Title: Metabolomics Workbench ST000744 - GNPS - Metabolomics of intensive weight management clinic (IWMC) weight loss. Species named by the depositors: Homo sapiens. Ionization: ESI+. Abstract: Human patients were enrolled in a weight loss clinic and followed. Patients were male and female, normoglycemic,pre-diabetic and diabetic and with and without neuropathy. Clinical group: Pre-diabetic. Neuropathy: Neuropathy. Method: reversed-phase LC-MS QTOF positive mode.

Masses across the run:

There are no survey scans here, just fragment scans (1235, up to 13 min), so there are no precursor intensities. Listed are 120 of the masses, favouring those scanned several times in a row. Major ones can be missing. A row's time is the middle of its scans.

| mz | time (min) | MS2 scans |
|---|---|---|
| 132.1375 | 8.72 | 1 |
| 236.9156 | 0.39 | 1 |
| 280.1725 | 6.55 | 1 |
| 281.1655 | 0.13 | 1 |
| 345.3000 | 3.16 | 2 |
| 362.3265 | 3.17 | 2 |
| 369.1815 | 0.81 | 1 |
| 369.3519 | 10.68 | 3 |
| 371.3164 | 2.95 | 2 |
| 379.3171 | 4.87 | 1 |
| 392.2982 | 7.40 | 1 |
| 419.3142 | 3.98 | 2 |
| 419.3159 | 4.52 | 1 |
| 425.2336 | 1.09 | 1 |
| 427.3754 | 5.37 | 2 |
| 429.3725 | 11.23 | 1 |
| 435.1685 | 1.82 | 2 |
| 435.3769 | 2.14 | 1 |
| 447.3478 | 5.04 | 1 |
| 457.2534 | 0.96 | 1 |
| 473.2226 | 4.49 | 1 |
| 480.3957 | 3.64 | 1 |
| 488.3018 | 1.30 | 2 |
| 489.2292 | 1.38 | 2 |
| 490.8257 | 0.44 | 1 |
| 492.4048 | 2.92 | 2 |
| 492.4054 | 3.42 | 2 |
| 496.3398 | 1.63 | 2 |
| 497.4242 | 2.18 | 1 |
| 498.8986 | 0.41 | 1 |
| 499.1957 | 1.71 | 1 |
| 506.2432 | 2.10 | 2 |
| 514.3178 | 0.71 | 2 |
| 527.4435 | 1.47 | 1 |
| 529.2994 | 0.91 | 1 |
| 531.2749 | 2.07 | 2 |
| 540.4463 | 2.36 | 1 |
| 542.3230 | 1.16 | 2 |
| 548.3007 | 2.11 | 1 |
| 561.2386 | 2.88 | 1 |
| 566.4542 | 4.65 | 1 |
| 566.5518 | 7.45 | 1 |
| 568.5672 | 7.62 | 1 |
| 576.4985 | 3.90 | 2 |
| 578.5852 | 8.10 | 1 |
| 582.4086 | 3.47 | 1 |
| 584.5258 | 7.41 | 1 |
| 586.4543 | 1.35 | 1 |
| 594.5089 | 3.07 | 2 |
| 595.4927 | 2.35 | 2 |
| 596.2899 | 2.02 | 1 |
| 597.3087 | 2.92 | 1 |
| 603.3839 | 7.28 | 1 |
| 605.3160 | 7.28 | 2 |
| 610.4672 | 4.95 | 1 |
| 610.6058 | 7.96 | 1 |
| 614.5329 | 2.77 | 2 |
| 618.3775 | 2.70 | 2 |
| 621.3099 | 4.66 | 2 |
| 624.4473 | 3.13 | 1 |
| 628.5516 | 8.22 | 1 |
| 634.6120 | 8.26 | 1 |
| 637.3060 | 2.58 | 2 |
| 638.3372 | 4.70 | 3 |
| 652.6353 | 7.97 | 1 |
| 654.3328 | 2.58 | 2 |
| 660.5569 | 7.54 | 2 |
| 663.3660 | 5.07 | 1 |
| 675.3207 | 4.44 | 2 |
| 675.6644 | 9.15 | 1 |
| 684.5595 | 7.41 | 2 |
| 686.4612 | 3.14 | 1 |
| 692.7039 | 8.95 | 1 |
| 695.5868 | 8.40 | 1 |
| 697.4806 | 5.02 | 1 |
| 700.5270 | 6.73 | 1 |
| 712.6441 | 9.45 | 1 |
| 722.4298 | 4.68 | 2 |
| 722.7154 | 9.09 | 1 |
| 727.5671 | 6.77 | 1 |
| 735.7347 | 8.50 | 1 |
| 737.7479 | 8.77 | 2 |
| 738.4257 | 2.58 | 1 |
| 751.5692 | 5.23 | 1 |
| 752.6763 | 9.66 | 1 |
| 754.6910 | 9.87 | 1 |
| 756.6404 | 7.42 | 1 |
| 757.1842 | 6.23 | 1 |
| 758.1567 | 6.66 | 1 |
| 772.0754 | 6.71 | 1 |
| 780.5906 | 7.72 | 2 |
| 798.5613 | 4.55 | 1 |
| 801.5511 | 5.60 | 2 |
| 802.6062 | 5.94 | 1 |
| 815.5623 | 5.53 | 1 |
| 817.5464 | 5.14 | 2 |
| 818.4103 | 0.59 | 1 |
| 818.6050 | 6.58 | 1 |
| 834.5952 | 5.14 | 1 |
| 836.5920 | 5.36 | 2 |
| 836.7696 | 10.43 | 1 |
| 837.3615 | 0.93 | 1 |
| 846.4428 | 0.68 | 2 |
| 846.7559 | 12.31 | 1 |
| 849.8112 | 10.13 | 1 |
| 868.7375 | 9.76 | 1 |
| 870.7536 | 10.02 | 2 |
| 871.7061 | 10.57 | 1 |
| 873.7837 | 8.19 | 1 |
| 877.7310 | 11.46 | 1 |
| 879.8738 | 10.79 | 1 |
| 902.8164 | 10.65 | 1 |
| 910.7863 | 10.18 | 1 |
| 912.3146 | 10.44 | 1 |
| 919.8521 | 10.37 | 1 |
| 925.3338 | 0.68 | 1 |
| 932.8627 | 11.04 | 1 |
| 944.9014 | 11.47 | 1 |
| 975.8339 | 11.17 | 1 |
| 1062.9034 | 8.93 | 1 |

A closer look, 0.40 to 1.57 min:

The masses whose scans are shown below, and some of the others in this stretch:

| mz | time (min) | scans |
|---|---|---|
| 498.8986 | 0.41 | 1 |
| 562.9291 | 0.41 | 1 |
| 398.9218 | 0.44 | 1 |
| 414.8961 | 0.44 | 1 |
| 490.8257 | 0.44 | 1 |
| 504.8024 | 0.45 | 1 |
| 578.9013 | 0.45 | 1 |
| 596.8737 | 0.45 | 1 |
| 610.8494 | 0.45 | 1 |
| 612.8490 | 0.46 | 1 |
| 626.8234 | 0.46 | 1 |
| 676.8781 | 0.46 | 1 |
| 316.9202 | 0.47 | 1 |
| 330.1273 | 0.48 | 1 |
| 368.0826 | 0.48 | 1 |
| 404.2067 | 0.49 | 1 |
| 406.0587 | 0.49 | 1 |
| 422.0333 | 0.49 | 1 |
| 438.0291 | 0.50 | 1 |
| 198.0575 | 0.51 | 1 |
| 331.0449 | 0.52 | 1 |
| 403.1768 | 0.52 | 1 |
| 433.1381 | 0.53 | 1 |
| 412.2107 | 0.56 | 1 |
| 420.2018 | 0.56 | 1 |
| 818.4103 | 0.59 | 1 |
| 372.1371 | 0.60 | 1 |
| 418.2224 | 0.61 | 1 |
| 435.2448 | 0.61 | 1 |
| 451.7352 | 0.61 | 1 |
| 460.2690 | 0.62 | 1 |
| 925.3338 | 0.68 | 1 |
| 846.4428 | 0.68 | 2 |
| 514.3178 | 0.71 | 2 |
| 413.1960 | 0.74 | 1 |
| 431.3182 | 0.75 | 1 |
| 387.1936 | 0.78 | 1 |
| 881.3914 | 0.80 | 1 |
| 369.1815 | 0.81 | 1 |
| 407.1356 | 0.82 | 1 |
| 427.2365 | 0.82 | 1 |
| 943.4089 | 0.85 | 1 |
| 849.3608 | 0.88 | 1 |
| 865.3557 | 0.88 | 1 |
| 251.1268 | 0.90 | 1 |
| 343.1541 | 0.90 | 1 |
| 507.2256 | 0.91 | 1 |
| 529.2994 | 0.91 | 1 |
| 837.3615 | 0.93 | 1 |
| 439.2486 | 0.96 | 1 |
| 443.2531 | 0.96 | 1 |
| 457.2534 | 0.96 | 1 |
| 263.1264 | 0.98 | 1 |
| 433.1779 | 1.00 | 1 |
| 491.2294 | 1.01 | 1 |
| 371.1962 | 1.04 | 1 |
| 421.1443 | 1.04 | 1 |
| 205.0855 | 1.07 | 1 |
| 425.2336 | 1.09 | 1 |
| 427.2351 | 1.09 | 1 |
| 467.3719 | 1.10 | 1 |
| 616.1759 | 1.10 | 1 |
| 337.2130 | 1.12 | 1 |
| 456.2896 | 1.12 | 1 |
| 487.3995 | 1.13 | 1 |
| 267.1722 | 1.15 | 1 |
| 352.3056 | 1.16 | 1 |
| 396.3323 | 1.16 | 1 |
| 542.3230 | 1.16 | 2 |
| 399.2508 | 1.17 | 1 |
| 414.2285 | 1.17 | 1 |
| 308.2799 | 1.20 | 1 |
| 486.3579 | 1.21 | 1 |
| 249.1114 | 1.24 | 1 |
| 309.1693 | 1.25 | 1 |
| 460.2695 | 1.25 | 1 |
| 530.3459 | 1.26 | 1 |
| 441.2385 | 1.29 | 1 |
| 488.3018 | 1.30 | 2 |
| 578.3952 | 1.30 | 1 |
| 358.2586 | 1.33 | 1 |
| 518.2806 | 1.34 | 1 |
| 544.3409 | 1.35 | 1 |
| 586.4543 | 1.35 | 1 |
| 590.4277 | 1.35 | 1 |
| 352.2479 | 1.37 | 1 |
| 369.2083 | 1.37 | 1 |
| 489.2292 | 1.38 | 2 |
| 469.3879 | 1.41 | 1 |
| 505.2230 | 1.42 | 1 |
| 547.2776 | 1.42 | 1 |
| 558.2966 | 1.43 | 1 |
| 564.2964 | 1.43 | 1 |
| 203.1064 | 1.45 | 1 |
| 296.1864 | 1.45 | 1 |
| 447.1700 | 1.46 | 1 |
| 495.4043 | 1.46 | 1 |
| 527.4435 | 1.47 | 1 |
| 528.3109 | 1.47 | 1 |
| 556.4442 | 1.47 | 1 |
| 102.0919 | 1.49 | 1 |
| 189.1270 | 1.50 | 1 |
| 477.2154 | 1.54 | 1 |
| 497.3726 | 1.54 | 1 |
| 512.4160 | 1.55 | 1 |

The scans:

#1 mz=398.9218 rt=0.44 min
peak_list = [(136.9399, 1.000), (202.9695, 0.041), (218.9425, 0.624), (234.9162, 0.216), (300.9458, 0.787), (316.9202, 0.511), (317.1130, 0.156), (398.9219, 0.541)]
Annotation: Reads as inorganic or metal-containing ion. (p = 0.80)

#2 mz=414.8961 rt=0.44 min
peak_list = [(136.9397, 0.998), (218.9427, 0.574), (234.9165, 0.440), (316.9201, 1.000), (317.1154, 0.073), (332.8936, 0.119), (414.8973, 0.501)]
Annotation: Reads as inorganic or metal-containing ion. (p = 0.80)

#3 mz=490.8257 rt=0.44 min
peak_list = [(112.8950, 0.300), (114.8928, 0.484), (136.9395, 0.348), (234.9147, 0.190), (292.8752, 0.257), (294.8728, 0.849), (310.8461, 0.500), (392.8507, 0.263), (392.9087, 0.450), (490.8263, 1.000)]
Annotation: Reads as inorganic or metal-containing ion. (p = 0.80)

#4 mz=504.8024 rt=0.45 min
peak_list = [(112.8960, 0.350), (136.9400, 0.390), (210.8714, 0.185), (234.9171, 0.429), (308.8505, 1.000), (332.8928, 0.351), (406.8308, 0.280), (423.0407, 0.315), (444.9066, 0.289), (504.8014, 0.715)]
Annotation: Reads as inorganic or metal-containing ion. (p = 0.80)

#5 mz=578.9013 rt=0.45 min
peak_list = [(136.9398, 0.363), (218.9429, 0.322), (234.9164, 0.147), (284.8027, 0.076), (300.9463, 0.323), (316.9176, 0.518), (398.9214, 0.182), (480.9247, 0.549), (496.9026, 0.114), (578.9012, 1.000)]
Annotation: Reads as inorganic or metal-containing ion. (p = 0.80)

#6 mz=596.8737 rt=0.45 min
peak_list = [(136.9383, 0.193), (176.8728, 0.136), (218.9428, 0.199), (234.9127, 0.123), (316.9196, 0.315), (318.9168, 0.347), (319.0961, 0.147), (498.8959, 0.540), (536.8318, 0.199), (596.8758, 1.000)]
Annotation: Reads as inorganic or metal-containing ion. (p = 0.80)

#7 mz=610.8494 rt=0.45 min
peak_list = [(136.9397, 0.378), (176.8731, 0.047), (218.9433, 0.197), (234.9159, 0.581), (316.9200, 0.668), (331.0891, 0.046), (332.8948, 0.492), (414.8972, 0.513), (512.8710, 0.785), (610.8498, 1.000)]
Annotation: Reads as inorganic or metal-containing ion. (p = 0.80)

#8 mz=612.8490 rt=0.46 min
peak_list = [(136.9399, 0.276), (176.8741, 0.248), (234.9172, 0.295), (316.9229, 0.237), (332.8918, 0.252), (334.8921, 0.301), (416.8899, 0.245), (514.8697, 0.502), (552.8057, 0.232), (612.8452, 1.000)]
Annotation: Reads as inorganic or metal-containing ion. (p = 0.80)

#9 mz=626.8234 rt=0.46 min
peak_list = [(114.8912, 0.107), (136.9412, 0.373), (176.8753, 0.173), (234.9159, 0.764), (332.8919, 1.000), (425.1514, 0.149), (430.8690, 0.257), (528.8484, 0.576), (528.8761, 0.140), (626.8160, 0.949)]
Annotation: Reads as inorganic or metal-containing ion. (p = 0.80)

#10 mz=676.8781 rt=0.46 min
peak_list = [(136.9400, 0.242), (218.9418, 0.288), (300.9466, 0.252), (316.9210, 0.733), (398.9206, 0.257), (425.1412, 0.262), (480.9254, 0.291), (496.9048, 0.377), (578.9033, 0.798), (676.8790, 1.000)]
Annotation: Reads as inorganic or metal-containing ion. This scan alone may not settle the call. (p = 0.59)

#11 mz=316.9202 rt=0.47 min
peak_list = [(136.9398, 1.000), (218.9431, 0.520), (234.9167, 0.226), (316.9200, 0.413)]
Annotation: Likely salt cluster ion: C4H9O8PNaK2+. (p = 0.97)

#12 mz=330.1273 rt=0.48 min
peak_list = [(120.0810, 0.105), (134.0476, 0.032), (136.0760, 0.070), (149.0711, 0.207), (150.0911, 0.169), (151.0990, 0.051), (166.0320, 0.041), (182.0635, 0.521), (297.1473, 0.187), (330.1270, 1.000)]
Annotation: Assigned product ions: 182.0635 C9H12NOS+, 149.0711 C8H9N2O+. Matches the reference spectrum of Ufiprazole. Formula C17H19N3O2S, ion [M+H]+, structure COc1ccc2[nH]c(SCc3ncc(C)c(OC)c3C)nc2c1. Class: Organoheterocyclic compounds / Benzimidazoles.

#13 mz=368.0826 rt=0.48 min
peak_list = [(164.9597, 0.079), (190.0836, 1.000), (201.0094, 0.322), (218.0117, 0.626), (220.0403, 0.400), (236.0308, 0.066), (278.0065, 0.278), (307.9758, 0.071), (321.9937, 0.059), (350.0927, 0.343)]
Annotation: Elutes with scan 12, and together they fit one molecule, C17H19N3O2S, as [M+H]+ there and [M+K]+ here. The ion is then C17H19KN3O2S+.

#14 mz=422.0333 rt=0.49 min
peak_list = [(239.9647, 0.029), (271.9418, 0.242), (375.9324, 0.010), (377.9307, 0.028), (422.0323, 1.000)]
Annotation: Ranked ion formulas (unconfirmed): C13H18N3O7P2S+ 0.26.

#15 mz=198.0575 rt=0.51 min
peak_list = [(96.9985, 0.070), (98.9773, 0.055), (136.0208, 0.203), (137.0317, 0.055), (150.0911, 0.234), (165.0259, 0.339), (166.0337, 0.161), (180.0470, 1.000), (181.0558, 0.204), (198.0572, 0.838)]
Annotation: Mass differences fit H2O to 180.0470. Best ion formula, uncertain: C9H12NO2S+. This spectrum alone may not be enough to confirm it. (p = 0.83)

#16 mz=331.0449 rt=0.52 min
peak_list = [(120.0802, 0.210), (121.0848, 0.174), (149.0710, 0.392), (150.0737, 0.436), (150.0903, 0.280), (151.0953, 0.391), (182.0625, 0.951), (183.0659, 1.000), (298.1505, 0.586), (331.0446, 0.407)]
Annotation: Likely calcium adduct ion: CaC10H15N2O8+. This scan alone may not settle the call. (p = 0.78)

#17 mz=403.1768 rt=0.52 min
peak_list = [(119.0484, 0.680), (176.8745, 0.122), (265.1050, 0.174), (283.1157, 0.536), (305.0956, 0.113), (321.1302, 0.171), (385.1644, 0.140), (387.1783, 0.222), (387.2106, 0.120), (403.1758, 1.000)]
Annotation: Best ion formula, uncertain: C22H27O7+. This scan alone may not settle the call.

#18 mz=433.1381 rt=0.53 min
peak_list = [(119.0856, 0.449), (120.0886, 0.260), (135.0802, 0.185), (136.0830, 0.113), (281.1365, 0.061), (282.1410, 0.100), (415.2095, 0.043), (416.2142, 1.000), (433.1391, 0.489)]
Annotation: Fragments with one fitting formula: 135.0802 C9H11O+, 119.0856 C9H11+.

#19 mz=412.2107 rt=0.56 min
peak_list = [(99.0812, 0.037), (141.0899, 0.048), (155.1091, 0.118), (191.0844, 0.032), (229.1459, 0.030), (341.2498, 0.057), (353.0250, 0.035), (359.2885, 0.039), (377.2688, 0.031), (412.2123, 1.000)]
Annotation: Unknown.

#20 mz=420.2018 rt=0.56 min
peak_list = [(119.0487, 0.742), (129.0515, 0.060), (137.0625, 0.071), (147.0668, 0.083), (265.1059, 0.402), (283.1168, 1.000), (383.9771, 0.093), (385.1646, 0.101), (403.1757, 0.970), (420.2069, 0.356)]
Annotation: Mass differences fit NH3 to 403.1757, H2O + NH3 to 385.1646. Ranked ion formulas (unconfirmed): C22H30NO7+ 0.85. If right, neutral C22H26O7, [M+NH4]+.

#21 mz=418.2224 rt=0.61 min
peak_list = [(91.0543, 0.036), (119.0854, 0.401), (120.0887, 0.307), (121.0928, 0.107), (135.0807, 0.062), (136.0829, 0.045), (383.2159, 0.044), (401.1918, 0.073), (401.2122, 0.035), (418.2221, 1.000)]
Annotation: Fragments with one fitting formula: 135.0807 C9H11O+, 119.0854 C9H11+, 91.0543 C7H7+.

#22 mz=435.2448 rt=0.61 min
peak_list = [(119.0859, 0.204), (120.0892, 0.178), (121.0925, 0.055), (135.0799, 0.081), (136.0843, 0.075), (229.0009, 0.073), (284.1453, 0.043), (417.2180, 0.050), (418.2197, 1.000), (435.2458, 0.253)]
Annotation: Fragments with one fitting formula: 119.0859 C9H11+. Ranked ion formulas (unconfirmed): C18H35N4O8+ 0.69; C21H36N2NaO6+ 0.19; C19H39N4O3S2+ 0.13.

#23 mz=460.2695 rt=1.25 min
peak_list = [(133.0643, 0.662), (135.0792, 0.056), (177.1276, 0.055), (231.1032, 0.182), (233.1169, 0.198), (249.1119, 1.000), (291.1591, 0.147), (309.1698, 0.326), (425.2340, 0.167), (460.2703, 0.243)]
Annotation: Likely formula C26H34O6 ([M+NH4]+, ion C26H38NO6+). (p = 0.82)

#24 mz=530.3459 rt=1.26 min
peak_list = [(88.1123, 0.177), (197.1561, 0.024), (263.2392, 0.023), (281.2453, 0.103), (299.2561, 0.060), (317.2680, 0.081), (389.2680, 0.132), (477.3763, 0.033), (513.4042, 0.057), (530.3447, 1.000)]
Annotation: Fragments with one fitting formula: 88.1123 C5H14N+.

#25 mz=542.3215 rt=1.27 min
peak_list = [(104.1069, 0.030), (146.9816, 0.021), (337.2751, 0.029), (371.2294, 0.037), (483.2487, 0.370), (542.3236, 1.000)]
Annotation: Mass differences fit C3H9N to 483.2487. Assigned product ions: 483.2487 C23H41NaO7P+, 146.9816 C2H5NaO4P+, 104.1069 C5H14NO+. Likely formula C26H50NO7P ([M+Na]+, ion C26H50NNaO7P+). (p = 0.96) Class: Glycerophospholipids.

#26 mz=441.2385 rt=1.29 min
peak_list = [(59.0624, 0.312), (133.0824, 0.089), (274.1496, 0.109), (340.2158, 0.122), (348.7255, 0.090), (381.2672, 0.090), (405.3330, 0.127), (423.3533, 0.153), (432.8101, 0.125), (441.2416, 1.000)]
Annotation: Unassigned.

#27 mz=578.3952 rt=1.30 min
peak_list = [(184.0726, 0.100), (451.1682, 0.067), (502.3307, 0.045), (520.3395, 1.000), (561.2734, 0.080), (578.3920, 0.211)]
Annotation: Ranked ion formulas (unconfirmed): C35H52N3O4+ 0.16.

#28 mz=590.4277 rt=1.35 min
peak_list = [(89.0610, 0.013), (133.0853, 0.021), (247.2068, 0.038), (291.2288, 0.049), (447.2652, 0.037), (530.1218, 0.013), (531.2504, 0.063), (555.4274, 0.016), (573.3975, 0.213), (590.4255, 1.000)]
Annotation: Tentatively CCCCCCCCCc1ccc(OCCOCCOCCOCCOCCOCCOCCOCCO)cc1 (C31H56O9, [M+NH4]+). This scan alone may not settle the call. (p = 0.55).
Possible structures for C31H56O9 [M+NH4]+ (probability):
- CCCCCCCCCc1ccc(OCCOCCOCCOCCOCCOCCOCCOCCO)cc1, p=0.55
- CCCCC(CCCC)c1ccc(OCCOCCOCCOCCOCCOCCOCCOCCO)cc1, p=0.03
- other, p=0.42

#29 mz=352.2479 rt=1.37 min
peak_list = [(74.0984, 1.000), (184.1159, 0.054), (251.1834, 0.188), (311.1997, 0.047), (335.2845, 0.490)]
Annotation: Composition C20H34NO4+; not identified further. This scan alone may not settle the call.

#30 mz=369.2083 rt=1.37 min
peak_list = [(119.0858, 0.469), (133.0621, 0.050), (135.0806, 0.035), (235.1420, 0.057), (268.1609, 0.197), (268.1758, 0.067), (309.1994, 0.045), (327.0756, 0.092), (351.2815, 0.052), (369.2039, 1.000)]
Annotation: Fragments with one fitting formula: 135.0806 C9H11O+, 119.0858 C9H11+.

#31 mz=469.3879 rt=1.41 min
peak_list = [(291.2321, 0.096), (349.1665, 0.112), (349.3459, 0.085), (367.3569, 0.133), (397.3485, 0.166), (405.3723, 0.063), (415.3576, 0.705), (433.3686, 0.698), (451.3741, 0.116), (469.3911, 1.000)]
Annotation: Ranked ion formulas (unconfirmed): C28H53O5+ 0.91. If right, neutral C28H52O5, [M+H]+. Assuming C28H53O5+: assigned ions: 433.3686 C28H49O3+, 415.3576 C28H47O2+.

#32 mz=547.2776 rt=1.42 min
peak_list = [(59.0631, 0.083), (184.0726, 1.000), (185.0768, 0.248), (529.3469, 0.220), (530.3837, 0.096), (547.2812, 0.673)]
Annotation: Ranked ion formulas (unconfirmed): C25H44N2O9P+ 0.25; C30H40N2NaO6+ 0.12.

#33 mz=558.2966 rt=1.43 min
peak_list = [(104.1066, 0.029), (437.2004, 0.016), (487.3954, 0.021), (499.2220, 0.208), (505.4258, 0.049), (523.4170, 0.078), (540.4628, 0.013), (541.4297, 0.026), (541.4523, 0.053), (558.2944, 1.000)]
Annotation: Mass differences fit C3H9N to 499.2220. Fragments with one fitting formula: 104.1066 C5H14NO+.

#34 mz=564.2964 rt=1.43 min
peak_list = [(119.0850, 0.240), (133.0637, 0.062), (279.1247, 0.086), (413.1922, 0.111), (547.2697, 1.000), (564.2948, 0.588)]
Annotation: Mass differences fit NH3 to 547.2697. Best ion formula, uncertain: C33H42NO7+. (p = 0.57)

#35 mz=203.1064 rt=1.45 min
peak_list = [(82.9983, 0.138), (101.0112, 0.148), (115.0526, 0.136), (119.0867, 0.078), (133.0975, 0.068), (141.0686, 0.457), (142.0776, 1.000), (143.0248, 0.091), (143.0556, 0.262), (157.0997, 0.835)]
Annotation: Mass differences fit CH2O2 to 157.0997. Best ion formula, uncertain: C13H15O2+. This spectrum alone may not be enough to confirm it.

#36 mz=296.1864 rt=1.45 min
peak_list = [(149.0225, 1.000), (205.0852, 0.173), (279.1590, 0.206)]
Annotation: Mass differences fit NH3 to 279.1590. Peaks explained: 279.1590 C16H23O4+, 149.0225 C8H5O3+. Likely Dibutyl phthalate, CCCCOC(=O)c1ccccc1C(=O)OCCCC or a close isomer (C16H22O4, [M+NH4]+). (p = 0.90). Class: Benzene and substituted derivatives.
Possible structures for C16H22O4 [M+NH4]+ (probability):
- Dibutyl phthalate, CCCCOC(=O)c1ccccc1C(=O)OCCCC, p=0.45
- Diisobutyl phthalate, CC(C)COC(=O)c1ccccc1C(=O)OCC(C)C, p=0.03
- other, p=0.52

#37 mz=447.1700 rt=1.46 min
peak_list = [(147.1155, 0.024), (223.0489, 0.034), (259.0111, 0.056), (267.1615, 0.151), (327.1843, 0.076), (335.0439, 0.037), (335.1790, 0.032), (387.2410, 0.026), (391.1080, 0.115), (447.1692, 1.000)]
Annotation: Mass differences fit C4H8 to 391.1080.

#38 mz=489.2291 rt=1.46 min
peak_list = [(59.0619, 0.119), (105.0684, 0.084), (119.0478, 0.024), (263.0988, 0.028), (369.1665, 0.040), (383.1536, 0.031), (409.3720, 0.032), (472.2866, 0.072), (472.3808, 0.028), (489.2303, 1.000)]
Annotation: Unassigned.

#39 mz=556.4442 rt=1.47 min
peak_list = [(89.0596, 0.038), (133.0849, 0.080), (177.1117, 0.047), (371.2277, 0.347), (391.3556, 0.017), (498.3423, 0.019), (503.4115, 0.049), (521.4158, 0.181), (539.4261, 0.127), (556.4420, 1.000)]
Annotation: Assigned ions: 391.3556 C26H47O2+, 371.2277 C16H35O9+, 177.1117 C8H17O4+, 133.0849 C6H13O3+, 89.0596 C4H9O2+. [M+NH4]+ of C28H58O9; a weak lead is Octaethylene glycol monododecyl ether, CCCCCCCCCCCCOCCOCCOCCOCCOCCOCCOCCOCCO or something close to it. (p = 0.60) Class: Organooxygen compounds.

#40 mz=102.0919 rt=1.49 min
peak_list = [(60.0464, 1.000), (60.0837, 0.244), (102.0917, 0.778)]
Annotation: Best ion formula, uncertain: C5H12NO+.

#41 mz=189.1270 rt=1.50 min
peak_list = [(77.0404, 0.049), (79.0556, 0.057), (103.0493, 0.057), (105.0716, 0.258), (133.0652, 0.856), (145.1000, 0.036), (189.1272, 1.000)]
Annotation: Mass differences fit C4H8 to 133.0652. Best ion formula, uncertain: C13H17O+. This spectrum alone may not be enough to confirm it. (p = 0.83)

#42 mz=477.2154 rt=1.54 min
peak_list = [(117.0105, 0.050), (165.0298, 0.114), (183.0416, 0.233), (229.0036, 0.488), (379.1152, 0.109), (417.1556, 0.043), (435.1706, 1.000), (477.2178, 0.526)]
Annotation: Best ion formula, uncertain: C22H39O7P2+. (p = 0.74)

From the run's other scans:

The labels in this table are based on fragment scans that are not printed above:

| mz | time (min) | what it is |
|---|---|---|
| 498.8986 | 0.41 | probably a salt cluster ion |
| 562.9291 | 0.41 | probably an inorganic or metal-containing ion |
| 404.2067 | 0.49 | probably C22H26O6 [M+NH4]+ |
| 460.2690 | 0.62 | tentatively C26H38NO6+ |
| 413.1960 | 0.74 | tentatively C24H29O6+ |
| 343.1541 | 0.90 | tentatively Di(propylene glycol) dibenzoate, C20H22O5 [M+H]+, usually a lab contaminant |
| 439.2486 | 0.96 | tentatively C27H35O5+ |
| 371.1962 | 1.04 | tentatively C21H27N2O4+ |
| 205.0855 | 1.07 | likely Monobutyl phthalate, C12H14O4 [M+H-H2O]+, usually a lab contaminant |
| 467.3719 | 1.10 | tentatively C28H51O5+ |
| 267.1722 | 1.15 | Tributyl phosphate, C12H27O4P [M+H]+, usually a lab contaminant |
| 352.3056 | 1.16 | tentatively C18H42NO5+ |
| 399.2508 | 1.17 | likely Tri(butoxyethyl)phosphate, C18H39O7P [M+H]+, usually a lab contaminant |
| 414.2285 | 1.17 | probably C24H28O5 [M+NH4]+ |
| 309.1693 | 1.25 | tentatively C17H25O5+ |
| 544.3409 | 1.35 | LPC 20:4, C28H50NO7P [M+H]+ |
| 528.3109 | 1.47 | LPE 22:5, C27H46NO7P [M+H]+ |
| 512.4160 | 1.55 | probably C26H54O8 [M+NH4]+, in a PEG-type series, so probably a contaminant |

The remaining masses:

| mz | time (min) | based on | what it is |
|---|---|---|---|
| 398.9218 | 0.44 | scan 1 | probably an inorganic or metal-containing ion |
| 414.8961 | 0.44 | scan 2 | probably an inorganic or metal-containing ion |
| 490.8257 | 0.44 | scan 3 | probably an inorganic or metal-containing ion |
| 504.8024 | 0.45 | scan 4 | probably an inorganic or metal-containing ion |
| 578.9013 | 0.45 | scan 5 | probably an inorganic or metal-containing ion |
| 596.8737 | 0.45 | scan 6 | probably an inorganic or metal-containing ion |
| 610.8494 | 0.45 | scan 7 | probably an inorganic or metal-containing ion |
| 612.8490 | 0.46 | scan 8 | probably an inorganic or metal-containing ion |
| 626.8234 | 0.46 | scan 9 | probably an inorganic or metal-containing ion |
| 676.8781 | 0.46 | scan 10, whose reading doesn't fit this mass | no label |
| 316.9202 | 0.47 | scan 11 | probably a salt cluster ion |
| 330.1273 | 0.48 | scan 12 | putatively Ufiprazole, C17H19N3O2S [M+H]+ |
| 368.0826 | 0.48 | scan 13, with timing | probably [M+K]+ of the molecule that gives 330.1273 (putatively Ufiprazole) |
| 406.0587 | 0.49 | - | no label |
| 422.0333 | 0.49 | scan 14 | no label |
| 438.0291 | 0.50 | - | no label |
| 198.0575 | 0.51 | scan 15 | tentatively C9H12NO2S+ |
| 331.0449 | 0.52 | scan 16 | probably a calcium adduct ion |
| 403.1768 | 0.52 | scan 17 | tentatively C22H27O7+ |
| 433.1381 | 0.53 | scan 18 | no label |
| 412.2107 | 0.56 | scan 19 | no label |
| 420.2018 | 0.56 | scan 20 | no label |
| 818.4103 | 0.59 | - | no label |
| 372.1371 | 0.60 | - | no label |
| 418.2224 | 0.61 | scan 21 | no label |
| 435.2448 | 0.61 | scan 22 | no label |
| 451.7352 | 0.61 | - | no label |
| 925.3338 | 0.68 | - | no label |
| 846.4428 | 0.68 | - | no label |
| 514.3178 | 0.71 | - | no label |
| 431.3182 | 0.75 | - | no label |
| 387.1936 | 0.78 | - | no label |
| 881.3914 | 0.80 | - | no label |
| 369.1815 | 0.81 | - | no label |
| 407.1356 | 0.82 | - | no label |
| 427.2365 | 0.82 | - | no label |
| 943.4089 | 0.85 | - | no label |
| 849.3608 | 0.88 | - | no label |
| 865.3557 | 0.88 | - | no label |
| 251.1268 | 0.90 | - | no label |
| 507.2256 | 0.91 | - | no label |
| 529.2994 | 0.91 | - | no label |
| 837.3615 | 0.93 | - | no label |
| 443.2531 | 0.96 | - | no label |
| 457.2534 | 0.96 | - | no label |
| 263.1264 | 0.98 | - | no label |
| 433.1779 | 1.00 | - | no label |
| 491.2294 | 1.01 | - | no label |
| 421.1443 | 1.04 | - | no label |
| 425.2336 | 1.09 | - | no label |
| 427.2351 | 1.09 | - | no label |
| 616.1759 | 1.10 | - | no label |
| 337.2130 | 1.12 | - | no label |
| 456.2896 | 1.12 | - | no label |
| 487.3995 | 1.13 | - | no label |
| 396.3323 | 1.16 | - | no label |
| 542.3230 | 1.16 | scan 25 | probably C26H50NO7P [M+Na]+ |
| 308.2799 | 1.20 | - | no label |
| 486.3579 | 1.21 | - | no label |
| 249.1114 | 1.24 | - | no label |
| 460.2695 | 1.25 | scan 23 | probably C26H34O6 [M+NH4]+ |
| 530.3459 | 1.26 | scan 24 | no label |
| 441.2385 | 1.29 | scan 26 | no label |
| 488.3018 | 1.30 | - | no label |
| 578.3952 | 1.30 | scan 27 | no label |
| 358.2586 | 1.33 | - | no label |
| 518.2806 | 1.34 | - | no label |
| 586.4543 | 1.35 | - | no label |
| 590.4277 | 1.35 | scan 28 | tentatively CCCCCCCCCc1ccc(OCCOCCOCCOCCOCCOCCOCCOCCO)cc1, C31H56O9 [M+NH4]+, usually a lab contaminant |
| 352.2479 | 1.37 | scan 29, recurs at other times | probably C20H34NO4+ (perhaps background, or a peak's tail) |
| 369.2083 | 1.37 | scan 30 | no label |
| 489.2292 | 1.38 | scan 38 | no label |
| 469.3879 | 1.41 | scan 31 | no label |
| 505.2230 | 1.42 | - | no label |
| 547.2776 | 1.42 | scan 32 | no label |
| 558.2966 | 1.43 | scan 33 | no label |
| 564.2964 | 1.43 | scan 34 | tentatively C33H42NO7+ |
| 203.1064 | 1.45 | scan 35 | tentatively C13H15O2+ |
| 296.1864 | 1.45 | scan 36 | likely Dibutyl phthalate or an isomer, C16H22O4 [M+NH4]+, usually a lab contaminant |
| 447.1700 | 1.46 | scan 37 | no label |
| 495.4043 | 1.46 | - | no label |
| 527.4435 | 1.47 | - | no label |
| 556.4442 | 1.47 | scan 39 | tentatively Octaethylene glycol monododecyl ether or an isomer, C28H58O9 [M+NH4]+, usually a lab contaminant |
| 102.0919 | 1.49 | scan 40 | tentatively C5H12NO+ |
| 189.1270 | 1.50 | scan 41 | tentatively C13H17O+ |
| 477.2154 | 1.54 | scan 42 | tentatively C22H39O7P2+ |
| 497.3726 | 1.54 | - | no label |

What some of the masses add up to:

- At 0.48 min, 2 masses probably come from one molecule, putatively Ufiprazole (C17H19N3O2S): 330.1273 [M+H]+ and 368.0826 [M+K]+.